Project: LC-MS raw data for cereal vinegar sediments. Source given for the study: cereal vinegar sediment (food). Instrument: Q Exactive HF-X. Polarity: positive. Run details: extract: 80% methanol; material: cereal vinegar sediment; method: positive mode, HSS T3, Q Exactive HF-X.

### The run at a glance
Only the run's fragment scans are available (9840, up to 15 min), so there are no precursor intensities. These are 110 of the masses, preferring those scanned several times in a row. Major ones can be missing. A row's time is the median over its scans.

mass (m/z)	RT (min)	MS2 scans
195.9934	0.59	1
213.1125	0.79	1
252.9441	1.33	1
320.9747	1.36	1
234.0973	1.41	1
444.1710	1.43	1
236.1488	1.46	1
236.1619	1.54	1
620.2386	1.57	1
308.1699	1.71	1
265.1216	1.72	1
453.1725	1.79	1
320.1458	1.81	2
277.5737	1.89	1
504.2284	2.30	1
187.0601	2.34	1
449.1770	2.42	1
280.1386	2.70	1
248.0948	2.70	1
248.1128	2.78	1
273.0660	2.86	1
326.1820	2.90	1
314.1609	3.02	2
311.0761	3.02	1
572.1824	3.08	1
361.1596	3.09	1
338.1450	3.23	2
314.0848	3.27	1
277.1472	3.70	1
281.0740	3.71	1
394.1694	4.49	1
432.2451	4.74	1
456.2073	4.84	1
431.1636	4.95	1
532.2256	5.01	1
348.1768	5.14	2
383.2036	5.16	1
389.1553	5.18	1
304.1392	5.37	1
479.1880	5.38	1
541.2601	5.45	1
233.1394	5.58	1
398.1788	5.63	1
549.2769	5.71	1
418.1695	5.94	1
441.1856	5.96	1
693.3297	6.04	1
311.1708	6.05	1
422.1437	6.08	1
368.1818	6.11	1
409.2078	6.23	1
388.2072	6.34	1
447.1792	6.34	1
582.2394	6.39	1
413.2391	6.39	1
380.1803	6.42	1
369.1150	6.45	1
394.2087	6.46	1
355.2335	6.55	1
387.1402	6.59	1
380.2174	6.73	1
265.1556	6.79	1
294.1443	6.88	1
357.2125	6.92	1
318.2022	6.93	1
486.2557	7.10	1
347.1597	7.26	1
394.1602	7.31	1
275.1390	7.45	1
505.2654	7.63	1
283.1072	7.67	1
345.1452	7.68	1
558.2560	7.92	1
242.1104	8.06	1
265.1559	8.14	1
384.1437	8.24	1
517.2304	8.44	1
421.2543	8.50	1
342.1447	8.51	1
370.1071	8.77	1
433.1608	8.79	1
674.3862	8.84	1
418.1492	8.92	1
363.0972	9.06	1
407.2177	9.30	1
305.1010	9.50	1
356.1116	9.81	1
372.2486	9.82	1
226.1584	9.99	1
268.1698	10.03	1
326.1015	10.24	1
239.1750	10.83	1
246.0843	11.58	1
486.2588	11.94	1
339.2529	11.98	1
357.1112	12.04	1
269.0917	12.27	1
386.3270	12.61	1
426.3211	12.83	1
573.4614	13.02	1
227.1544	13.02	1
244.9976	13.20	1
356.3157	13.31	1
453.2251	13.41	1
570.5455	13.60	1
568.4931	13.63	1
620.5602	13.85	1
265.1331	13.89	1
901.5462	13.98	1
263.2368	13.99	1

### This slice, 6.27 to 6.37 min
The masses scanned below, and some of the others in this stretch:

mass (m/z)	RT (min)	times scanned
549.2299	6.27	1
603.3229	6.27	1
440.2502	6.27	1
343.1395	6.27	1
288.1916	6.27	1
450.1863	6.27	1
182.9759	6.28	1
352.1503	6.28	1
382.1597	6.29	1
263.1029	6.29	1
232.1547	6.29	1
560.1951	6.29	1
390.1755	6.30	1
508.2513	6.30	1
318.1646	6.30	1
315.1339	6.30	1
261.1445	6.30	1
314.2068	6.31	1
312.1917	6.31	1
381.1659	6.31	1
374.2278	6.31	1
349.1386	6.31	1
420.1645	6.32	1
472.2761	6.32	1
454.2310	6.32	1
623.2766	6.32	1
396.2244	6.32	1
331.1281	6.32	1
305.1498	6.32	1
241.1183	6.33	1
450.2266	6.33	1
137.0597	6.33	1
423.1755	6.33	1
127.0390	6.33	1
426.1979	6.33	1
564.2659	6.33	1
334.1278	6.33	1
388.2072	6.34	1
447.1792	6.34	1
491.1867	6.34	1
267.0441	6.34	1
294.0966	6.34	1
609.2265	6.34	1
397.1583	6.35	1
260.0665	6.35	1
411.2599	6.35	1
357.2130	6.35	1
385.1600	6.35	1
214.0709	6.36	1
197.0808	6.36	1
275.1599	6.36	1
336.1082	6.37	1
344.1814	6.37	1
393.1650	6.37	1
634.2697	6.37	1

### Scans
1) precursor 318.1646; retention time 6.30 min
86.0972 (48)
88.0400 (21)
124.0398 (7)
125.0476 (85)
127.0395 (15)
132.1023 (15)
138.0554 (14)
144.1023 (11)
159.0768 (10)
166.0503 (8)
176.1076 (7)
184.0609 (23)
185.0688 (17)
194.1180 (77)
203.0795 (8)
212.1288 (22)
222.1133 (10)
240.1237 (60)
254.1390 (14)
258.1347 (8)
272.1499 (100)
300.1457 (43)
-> By mass alone: 159.0768 C6H11N2O3+, 144.1023 C7H14NO2+, 138.0554 C7H8NO2+, 132.1023 C6H14NO2+, 127.0395 C6H7O3+, 124.0398 C6H6NO2+, 88.0400 C3H6NO2+, 86.0972 C5H12N+.

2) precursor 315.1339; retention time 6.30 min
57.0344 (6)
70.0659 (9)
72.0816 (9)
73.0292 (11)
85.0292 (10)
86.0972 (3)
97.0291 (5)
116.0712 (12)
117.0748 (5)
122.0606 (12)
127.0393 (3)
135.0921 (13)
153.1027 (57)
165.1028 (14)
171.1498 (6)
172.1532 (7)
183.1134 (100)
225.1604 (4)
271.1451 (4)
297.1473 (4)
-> Best ion formula, uncertain: C17H19N2O4+. This ion alone may not settle the call.
Assigned peaks: 271.1451 C16H19N2O2+ loss of CO2; 183.1134 C9H15N2O2+; 165.1028 C9H13N2O+; 153.1027 C8H13N2O+; 135.0921 C8H11N2+; 122.0606 C7H8NO+; 116.0712 C5H10NO2+; 97.0291 C5H5O2+; 85.0292 C4H5O2+; 73.0292 C3H5O2+; 72.0816 C4H10N+; 70.0659 C4H8N+; 57.0344 C3H5O+

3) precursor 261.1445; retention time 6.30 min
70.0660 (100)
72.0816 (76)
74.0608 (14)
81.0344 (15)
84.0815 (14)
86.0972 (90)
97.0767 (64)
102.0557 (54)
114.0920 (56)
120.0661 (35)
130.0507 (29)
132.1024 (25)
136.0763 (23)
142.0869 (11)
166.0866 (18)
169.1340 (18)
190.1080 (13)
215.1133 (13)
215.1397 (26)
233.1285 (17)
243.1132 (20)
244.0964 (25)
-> Likely formula C11H20N2O5 ([M+H]+, ion C11H21N2O5+). Class: Carboxylic acids and derivatives.
Assigned peaks: 215.1397 C10H19N2O3+ loss of CH2O2; 190.1080 C8H16NO4+ loss of C3H5NO; 169.1340 C9H17N2O+ loss of C2H4O4; 166.0866 C9H12NO2+; 142.0869 C7H12NO2+; 136.0763 C8H10NO+; 132.1024 C6H14NO2+; 130.0507 C5H8NO3+; 120.0661 C4H10NO3+; 114.0920 C6H12NO+; 102.0557 C4H8NO2+; 97.0767 C5H9N2+; 86.0972 C5H12N+; 84.0815 C5H10N+; 81.0344 C5H5O+; 74.0608 C3H8NO+; 72.0816 C4H10N+; 70.0660 C4H8N+

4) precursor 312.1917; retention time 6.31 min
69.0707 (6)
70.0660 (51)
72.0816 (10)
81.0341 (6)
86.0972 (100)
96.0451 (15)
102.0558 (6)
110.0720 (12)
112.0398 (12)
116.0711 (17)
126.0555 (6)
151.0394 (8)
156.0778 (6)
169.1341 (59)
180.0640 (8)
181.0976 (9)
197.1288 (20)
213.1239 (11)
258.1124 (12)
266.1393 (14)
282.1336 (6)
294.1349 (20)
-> Likely formula C15H25N3O4 ([M+H]+, ion C15H26N3O4+).
Chance of each structure for C15H25N3O4 [M+H]+: 0.07 Val-pro-pro, CC(C)C(N)C(=O)N1CCCC1C(=O)N1CCCC1C(=O)O; 0.05 Pro-Val-Pro, CC(C)C(NC(=O)C1CCCN1)C(=O)N1CCCC1C(=O)O; 0.88 none of these
Assigned peaks: 266.1393 C14H20NO4+ loss of CH6N2; 213.1239 C10H17N2O3+ loss of C5H9NO; 197.1288 C10H17N2O2+; 181.0976 C9H13N2O2+; 169.1341 C9H17N2O+; 156.0778 C6H10N3O2+; 151.0394 C8H7O3+; 126.0555 C6H8NO2+; 116.0711 C5H10NO2+; 112.0398 C5H6NO2+; 110.0720 C5H8N3+; 102.0558 C4H8NO2+; 96.0451 C5H6NO+; 86.0972 C5H12N+; 81.0341 C5H5O+; 72.0816 C4H10N+; 70.0660 C4H8N+; 69.0707 C5H9+

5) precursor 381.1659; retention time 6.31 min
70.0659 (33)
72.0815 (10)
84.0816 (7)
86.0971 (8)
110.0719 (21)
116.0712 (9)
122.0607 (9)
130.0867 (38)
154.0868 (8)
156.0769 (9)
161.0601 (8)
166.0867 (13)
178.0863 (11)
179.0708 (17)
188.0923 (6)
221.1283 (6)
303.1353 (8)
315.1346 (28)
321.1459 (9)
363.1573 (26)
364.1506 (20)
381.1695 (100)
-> Best ion formula, uncertain: C18H25N2O7+.
Assigned peaks: 381.1695 precursor; 363.1573 C18H23N2O6+ loss of H2O; 321.1459 C16H21N2O5+ loss of C2H4O2; 315.1346 C17H19N2O4+; 303.1353 C16H19N2O4+ loss of C2H6O3; 188.0923 C8H14NO4+; 179.0708 C10H11O3+; 178.0863 C10H12NO2+; 166.0867 C9H12NO2+; 161.0601 C10H9O2+; 154.0868 C8H12NO2+; 130.0867 C6H12NO2+; 122.0607 C7H8NO+; 116.0712 C5H10NO2+; 86.0971 C5H12N+; 84.0816 C5H10N+; 72.0815 C4H10N+; 70.0659 C4H8N+

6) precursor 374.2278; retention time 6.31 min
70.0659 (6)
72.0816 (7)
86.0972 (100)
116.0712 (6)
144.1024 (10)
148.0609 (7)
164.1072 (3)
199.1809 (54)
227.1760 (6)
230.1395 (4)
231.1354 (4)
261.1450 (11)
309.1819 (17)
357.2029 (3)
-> [M+H]+ of C17H31N3O6; a weak lead is Ile-Ile-Glu, CCC(C)C(N)C(=O)NC(C(=O)NC(CCC(=O)O)C(=O)O)C(C)CC or something close to it.
Chance of each structure for C17H31N3O6 [M+H]+: 0.16 Ile-Ile-Glu, CCC(C)C(N)C(=O)NC(C(=O)NC(CCC(=O)O)C(=O)O)C(C)CC; 0.10 Leu-Leu-Glu, CC(C)CC(N)C(=O)NC(CC(C)C)C(=O)NC(CCC(=O)O)C(=O)O; 0.07 Ile-Leu-Glu, CCC(C)C(N)C(=O)NC(CC(C)C)C(=O)NC(CCC(=O)O)C(=O)O; 0.05 Leu-Ile-Glu, CCC(C)C(NC(=O)C(N)CC(C)C)C(=O)NC(CCC(=O)O)C(=O)O; 0.62 none of these
Assigned peaks: 309.1819 C16H25N2O4+; 261.1450 C11H21N2O5+; 231.1354 C10H19N2O4+; 227.1760 C12H23N2O2+; 199.1809 C11H23N2O+; 148.0609 C5H10NO4+; 144.1024 C7H14NO2+; 116.0712 C5H10NO2+; 86.0972 C5H12N+; 72.0816 C4H10N+; 70.0659 C4H8N+

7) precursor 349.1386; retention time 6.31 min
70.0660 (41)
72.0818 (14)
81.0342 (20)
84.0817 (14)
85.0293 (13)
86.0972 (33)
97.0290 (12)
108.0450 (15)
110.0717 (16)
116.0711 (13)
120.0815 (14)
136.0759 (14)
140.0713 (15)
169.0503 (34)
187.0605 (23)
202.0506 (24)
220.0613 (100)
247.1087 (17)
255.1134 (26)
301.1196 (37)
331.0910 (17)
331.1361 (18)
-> By mass alone: 169.0503 C8H9O4+, 140.0713 C7H10NO2+, 136.0759 C8H10NO+, 120.0815 C8H10N+, 116.0711 C5H10NO2+, 110.0717 C5H8N3+, 108.0450 C6H6NO+, 97.0290 C5H5O2+, 86.0972 C5H12N+, 85.0293 C4H5O2+, 84.0817 C5H10N+, 81.0342 C5H5O+, 70.0660 C4H8N+. Ranked ion formulas (unconfirmed): C17H21N2O6+, score 0.16.

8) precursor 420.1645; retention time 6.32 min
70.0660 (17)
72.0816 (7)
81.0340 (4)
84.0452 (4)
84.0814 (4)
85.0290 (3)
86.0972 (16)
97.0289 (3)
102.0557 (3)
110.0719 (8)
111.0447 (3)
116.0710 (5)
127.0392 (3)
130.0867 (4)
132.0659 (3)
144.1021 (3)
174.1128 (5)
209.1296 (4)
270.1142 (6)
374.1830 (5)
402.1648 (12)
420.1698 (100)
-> By mass alone: 144.1021 C7H14NO2+, 132.0659 C5H10NO3+, 130.0867 C6H12NO2+, 127.0392 C6H7O3+, 116.0710 C5H10NO2+, 111.0447 C6H7O2+, 110.0719 C5H8N3+, 102.0557 C4H8NO2+, 97.0289 C5H5O2+, 86.0972 C5H12N+, 85.0290 C4H5O2+, 84.0814 C5H10N+, 84.0452 C4H6NO+, 81.0340 C5H5O+, 72.0816 C4H10N+, 70.0660 C4H8N+.

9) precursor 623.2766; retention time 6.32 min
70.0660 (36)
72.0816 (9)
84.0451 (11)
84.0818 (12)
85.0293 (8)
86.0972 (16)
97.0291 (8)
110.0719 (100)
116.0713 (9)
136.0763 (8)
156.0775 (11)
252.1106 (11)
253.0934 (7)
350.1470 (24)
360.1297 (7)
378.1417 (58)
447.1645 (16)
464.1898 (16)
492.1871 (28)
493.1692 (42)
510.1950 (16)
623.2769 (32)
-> By mass alone: 156.0775 C6H10N3O2+, 136.0763 C8H10NO+, 116.0713 C5H10NO2+, 110.0719 C5H8N3+, 97.0291 C5H5O2+, 86.0972 C5H12N+, 85.0293 C4H5O2+, 84.0451 C4H6NO+, 72.0816 C4H10N+, 70.0660 C4H8N+.

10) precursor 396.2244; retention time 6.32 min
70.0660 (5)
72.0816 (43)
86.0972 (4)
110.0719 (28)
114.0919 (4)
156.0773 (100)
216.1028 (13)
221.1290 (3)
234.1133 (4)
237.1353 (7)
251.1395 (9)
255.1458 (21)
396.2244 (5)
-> Likely formula C18H29N5O5 ([M+H]+, ion C18H30N5O5+).
Assigned peaks: 396.2244 precursor; 255.1458 C11H19N4O3+; 251.1395 C13H19N2O3+; 237.1353 C11H17N4O2+; 234.1133 C13H16NO3+; 216.1028 C13H14NO2+; 156.0773 C6H10N3O2+; 110.0719 C5H8N3+; 86.0972 C5H12N+; 72.0816 C4H10N+; 70.0660 C4H8N+

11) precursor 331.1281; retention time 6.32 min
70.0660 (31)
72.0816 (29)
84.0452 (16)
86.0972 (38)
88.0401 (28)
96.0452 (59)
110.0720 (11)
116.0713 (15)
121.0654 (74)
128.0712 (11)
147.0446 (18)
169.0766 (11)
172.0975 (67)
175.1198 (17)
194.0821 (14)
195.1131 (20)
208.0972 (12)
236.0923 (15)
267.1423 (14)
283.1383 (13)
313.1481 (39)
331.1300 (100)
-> Precursor loses C6H10O5 to 169.0766. By mass alone: 172.0975 C8H14NO3+, 128.0712 C6H10NO2+, 121.0654 C8H9O+, 116.0713 C5H10NO2+, 110.0720 C5H8N3+, 96.0452 C5H6NO+, 88.0401 C3H6NO2+, 86.0972 C5H12N+, 84.0452 C4H6NO+, 72.0816 C4H10N+, 70.0660 C4H8N+. Ranked ion formulas (unconfirmed): C17H19N2O5+, score 0.15.

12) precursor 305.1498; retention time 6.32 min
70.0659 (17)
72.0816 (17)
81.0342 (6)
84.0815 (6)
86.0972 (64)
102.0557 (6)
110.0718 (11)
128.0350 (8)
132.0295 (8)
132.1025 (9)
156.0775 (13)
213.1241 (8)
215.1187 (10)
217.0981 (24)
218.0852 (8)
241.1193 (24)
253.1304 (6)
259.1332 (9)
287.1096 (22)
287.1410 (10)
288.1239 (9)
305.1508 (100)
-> Best ion formula, uncertain: C16H21N2O4+. This ion alone may not settle the call.
Assigned peaks: 305.1508 precursor; 288.1239 C16H18NO4+ loss of NH3; 287.1410 C16H19N2O3+ loss of H2O; 241.1193 C11H17N2O4+ loss of C5H4; 218.0852 C15H10N2+•; 217.0981 C12H13N2O2+ loss of C4H8O2; 215.1187 C13H15N2O+ loss of C3H6O3; 213.1241 C10H17N2O3+ loss of C6H4O; 132.1025 C6H14NO2+; 132.0295 C4H6NO4+; 128.0350 C5H6NO3+; 102.0557 C4H8NO2+; 86.0972 C5H12N+; 84.0815 C5H10N+; 81.0342 C5H5O+; 72.0816 C4H10N+; 70.0659 C4H8N+

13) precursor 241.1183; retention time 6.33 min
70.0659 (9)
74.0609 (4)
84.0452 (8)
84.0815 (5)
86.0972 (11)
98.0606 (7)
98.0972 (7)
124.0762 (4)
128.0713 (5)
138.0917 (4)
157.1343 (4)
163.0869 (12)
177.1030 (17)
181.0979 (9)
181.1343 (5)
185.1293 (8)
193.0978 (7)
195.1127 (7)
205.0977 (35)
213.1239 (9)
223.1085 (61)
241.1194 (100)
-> The ion is C11H17N2O4+.
Assigned peaks: 241.1194 precursor; 223.1085 C11H15N2O3+ loss of H2O; 213.1239 C10H17N2O3+ loss of CO; 205.0977 C11H13N2O2+ loss of 2 H2O; 195.1127 C10H15N2O2+ loss of CH2O2; 193.0978 C10H13N2O2+ loss of CH4O2; 185.1293 C9H17N2O2+ loss of C2O2; 181.0979 C9H13N2O2+ loss of C2H4O2; 177.1030 C10H13N2O+ loss of CH2O2 + H2O; 163.0869 C9H11N2O+ loss of C2H6O3; 157.1343 C8H17N2O+ loss of C3O3; 138.0917 C8H12NO+; 128.0713 C6H10NO2+; 124.0762 C7H10NO+; 98.0972 C6H12N+; 98.0606 C5H8NO+; 86.0972 C5H12N+; 84.0815 C5H10N+; 84.0452 C4H6NO+; 74.0609 C3H8NO+; 70.0659 C4H8N+

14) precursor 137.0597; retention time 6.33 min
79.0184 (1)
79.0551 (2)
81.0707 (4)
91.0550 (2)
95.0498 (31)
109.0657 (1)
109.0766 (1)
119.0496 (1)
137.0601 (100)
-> The ion is C8H9O2+.
Assigned peaks: 137.0601 precursor; 119.0496 C8H7O+ loss of H2O; 95.0498 C6H7O+ loss of C2H2O; 91.0550 C7H7+ loss of CH2O2; 81.0707 C6H9+ loss of C2O2; 79.0551 C6H7+ loss of C2H2O2

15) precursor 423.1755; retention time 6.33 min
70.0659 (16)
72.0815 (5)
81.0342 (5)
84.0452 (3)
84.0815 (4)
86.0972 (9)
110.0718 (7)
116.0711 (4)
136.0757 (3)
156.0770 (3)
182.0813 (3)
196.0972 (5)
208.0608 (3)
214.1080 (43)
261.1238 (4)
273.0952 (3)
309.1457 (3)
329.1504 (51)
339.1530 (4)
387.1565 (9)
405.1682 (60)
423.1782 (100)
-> Ion C20H27N2O8+; neutral C20H26N2O8, RDBE 9; structure open.
Assigned peaks: 423.1782 precursor; 405.1682 C20H25N2O7+ loss of H2O; 387.1565 C20H23N2O6+ loss of 2 H2O; 329.1504 C18H21N2O4+ loss of C2H6O4; 309.1457 C15H21N2O5+; 261.1238 C14H17N2O3+; 214.1080 C10H16NO4+; 208.0608 C10H10NO4+; 196.0972 C10H14NO3+; 182.0813 C9H12NO3+; 136.0757 C8H10NO+; 116.0711 C5H10NO2+; 86.0972 C5H12N+; 84.0815 C5H10N+; 84.0452 C4H6NO+; 81.0342 C5H5O+; 72.0815 C4H10N+; 70.0659 C4H8N+

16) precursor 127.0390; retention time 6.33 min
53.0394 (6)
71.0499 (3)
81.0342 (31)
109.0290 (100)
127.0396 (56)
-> The ion is C6H7O3+.
Assigned peaks: 127.0396 precursor; 109.0290 C6H5O2+ loss of H2O; 81.0342 C5H5O+ loss of CH2O2; 53.0394 C4H5+ loss of C2H2O3

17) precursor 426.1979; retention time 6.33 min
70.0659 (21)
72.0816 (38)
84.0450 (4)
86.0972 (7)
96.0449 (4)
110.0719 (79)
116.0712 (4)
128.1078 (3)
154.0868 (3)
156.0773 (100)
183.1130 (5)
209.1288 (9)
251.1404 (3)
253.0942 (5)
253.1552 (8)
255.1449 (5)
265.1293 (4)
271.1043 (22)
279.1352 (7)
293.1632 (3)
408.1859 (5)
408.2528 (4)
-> Likely formula C18H27N5O7 ([M+H]+, ion C18H28N5O7+). Class: Polypeptides.
Assigned peaks: 279.1352 C14H19N2O4+; 271.1043 C10H15N4O5+; 265.1293 C11H21O7+; 255.1449 C10H23O7+; 253.1552 C13H21N2O3+; 253.0942 C10H13N4O4+; 209.1288 C11H17N2O2+; 183.1130 C9H15N2O2+; 156.0773 C6H10N3O2+; 110.0719 C5H8N3+; 96.0449 C5H6NO+; 86.0972 C5H12N+; 72.0816 C4H10N+; 70.0659 C4H8N+

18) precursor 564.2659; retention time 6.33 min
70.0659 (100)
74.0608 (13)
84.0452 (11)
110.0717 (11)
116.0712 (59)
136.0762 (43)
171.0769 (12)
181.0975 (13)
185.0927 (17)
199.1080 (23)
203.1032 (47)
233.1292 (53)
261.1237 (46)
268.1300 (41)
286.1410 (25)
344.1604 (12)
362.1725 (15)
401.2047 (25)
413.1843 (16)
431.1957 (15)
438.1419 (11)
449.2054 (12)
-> Likely formula C26H37N5O9 ([M+H]+, ion C26H38N5O9+). Class: Polypeptides.
Chance of each structure for C26H37N5O9 [M+H]+: 0.10 CC(O)C(NC(=O)C1CCCN1C(=O)C(N)Cc1ccc(O)cc1)C(=O)NC(CO)C(=O)N1CCCC1C(=O)O (in silico); 0.90 none of these
Assigned peaks: 449.2054 C21H29N4O7+; 413.1843 C21H25N4O5+; 401.2047 C17H29N4O7+; 362.1725 C18H24N3O5+; 344.1604 C15H24N2O7+•; 286.1410 C12H20N3O5+; 268.1300 C12H18N3O4+; 261.1237 C14H17N2O3+; 233.1292 C13H17N2O2+; 203.1032 C8H15N2O4+; 199.1080 C9H15N2O3+; 185.0927 C8H13N2O3+; 181.0975 C9H13N2O2+; 171.0769 C7H11N2O3+; 136.0762 C8H10NO+; 116.0712 C5H10NO2+; 110.0717 C5H8N3+; 84.0452 C4H6NO+; 74.0608 C3H8NO+; 70.0659 C4H8N+

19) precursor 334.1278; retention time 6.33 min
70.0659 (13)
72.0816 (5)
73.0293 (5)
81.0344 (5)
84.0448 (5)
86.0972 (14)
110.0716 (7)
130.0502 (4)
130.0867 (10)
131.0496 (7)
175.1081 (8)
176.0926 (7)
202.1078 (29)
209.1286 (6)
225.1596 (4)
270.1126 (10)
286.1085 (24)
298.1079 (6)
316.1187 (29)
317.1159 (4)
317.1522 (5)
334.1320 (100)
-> Ion C17H20NO6+; neutral C17H19NO6, RDBE 9; structure open.
Assigned peaks: 334.1320 precursor; 316.1187 C17H18NO5+ loss of H2O; 298.1079 C17H16NO4+ loss of 2 H2O; 286.1085 C16H16NO4+ loss of CH4O2; 202.1078 C9H16NO4+; 176.0926 C7H14NO4+; 131.0496 C9H7O+; 130.0867 C6H12NO2+; 130.0502 C5H8NO3+; 86.0972 C5H12N+; 84.0448 C4H6NO+; 81.0344 C5H5O+; 73.0293 C3H5O2+; 72.0816 C4H10N+; 70.0659 C4H8N+

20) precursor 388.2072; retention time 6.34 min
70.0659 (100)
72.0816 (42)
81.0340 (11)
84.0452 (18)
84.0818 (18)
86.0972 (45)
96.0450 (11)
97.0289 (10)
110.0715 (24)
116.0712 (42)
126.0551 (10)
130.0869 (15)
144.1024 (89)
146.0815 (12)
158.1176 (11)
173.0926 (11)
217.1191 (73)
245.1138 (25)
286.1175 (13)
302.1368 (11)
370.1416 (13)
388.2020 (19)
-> Likely formula C17H29N3O7 ([M+H]+, ion C17H30N3O7+). Class: Carboxylic acids and derivatives.
Assigned peaks: 302.1368 C12H20N3O6+ loss of C5H10O; 286.1175 C12H18N2O6+•; 245.1138 C10H17N2O5+; 217.1191 C9H17N2O4+; 173.0926 C7H13N2O3+; 158.1176 C8H16NO2+; 146.0815 C6H12NO3+; 144.1024 C7H14NO2+; 130.0869 C6H12NO2+; 126.0551 C6H8NO2+; 116.0712 C5H10NO2+; 110.0715 C5H8N3+; 97.0289 C5H5O2+; 96.0450 C5H6NO+; 86.0972 C5H12N+; 84.0818 C5H10N+; 84.0452 C4H6NO+; 81.0340 C5H5O+; 72.0816 C4H10N+; 70.0659 C4H8N+

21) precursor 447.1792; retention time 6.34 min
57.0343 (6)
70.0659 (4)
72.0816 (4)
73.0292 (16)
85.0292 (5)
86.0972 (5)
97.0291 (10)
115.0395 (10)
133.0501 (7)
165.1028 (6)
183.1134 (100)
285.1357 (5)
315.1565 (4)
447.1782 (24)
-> By mass alone: 165.1028 C9H13N2O+, 133.0501 C5H9O4+, 115.0395 C5H7O3+, 97.0291 C5H5O2+, 73.0292 C3H5O2+. Ranked ion formulas (unconfirmed): C19H31N2O8S+, score 0.23; C22H28ClN4O4+, score 0.11.

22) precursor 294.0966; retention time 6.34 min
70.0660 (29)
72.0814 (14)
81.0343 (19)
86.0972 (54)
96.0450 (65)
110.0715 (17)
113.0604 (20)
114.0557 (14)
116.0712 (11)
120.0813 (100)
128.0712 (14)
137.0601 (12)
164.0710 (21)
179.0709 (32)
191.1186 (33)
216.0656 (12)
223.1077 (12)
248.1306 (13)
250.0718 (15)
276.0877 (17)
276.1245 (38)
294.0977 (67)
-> Best ion formula, uncertain: C14H16NO6+.
Assigned peaks: 294.0977 precursor; 276.0877 C14H14NO5+ loss of H2O; 250.0718 C12H12NO5+ loss of C2H4O; 216.0656 C12H10NO3+ loss of C2H6O3; 179.0709 C10H11O3+; 164.0710 C9H10NO2+; 137.0601 C8H9O2+; 128.0712 C6H10NO2+; 120.0813 C8H10N+; 116.0712 C5H10NO2+; 114.0557 C5H8NO2+; 113.0604 C6H9O2+; 96.0450 C5H6NO+; 81.0343 C5H5O+; 72.0814 C4H10N+; 70.0660 C4H8N+

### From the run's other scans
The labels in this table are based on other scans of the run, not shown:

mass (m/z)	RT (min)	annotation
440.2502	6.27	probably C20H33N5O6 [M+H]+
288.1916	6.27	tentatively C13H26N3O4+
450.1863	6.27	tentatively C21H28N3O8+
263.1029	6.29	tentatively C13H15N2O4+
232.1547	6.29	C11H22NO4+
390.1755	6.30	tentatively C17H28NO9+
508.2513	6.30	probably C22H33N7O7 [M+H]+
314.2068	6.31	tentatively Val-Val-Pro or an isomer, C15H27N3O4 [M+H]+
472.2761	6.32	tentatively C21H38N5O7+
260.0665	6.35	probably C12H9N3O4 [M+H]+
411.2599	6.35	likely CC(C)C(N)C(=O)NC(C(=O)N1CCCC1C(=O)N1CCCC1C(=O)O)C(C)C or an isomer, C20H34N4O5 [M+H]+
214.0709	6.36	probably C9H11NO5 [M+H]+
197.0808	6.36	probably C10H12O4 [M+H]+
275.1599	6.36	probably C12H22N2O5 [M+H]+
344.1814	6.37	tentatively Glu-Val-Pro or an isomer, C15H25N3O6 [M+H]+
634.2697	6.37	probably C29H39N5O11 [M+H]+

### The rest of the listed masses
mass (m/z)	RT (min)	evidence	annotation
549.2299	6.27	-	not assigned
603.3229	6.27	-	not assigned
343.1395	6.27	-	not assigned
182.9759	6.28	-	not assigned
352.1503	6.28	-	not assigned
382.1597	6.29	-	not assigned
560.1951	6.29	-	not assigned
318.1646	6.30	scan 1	not assigned
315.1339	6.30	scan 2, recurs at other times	tentatively C17H19N2O4+ (perhaps background, or a peak's tail)
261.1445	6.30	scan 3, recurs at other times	probably C11H20N2O5 [M+H]+ (perhaps background, or a peak's tail)
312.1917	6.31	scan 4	probably C15H25N3O4 [M+H]+
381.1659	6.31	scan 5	tentatively C18H25N2O7+
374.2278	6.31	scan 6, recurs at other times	tentatively Ile-Ile-Glu or an isomer, C17H31N3O6 [M+H]+ (perhaps background, or a peak's tail)
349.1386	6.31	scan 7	not assigned
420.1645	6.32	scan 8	not assigned
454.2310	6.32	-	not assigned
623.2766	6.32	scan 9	not assigned
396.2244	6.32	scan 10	probably C18H29N5O5 [M+H]+
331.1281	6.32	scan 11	not assigned
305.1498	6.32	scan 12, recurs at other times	tentatively C16H21N2O4+ (perhaps background, or a peak's tail)
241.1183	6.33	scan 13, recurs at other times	C11H17N2O4+ (perhaps background, or a peak's tail)
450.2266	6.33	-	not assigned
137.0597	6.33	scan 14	C8H9O2+
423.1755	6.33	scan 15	C20H27N2O8+
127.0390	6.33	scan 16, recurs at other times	C6H7O3+ (perhaps background, or a peak's tail)
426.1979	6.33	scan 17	probably C18H27N5O7 [M+H]+
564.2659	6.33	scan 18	probably C26H37N5O9 [M+H]+
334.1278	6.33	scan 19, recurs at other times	C17H20NO6+ (perhaps background, or a peak's tail)
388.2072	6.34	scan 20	probably C17H29N3O7 [M+H]+
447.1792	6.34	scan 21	not assigned
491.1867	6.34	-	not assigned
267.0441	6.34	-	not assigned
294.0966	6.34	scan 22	tentatively C14H16NO6+
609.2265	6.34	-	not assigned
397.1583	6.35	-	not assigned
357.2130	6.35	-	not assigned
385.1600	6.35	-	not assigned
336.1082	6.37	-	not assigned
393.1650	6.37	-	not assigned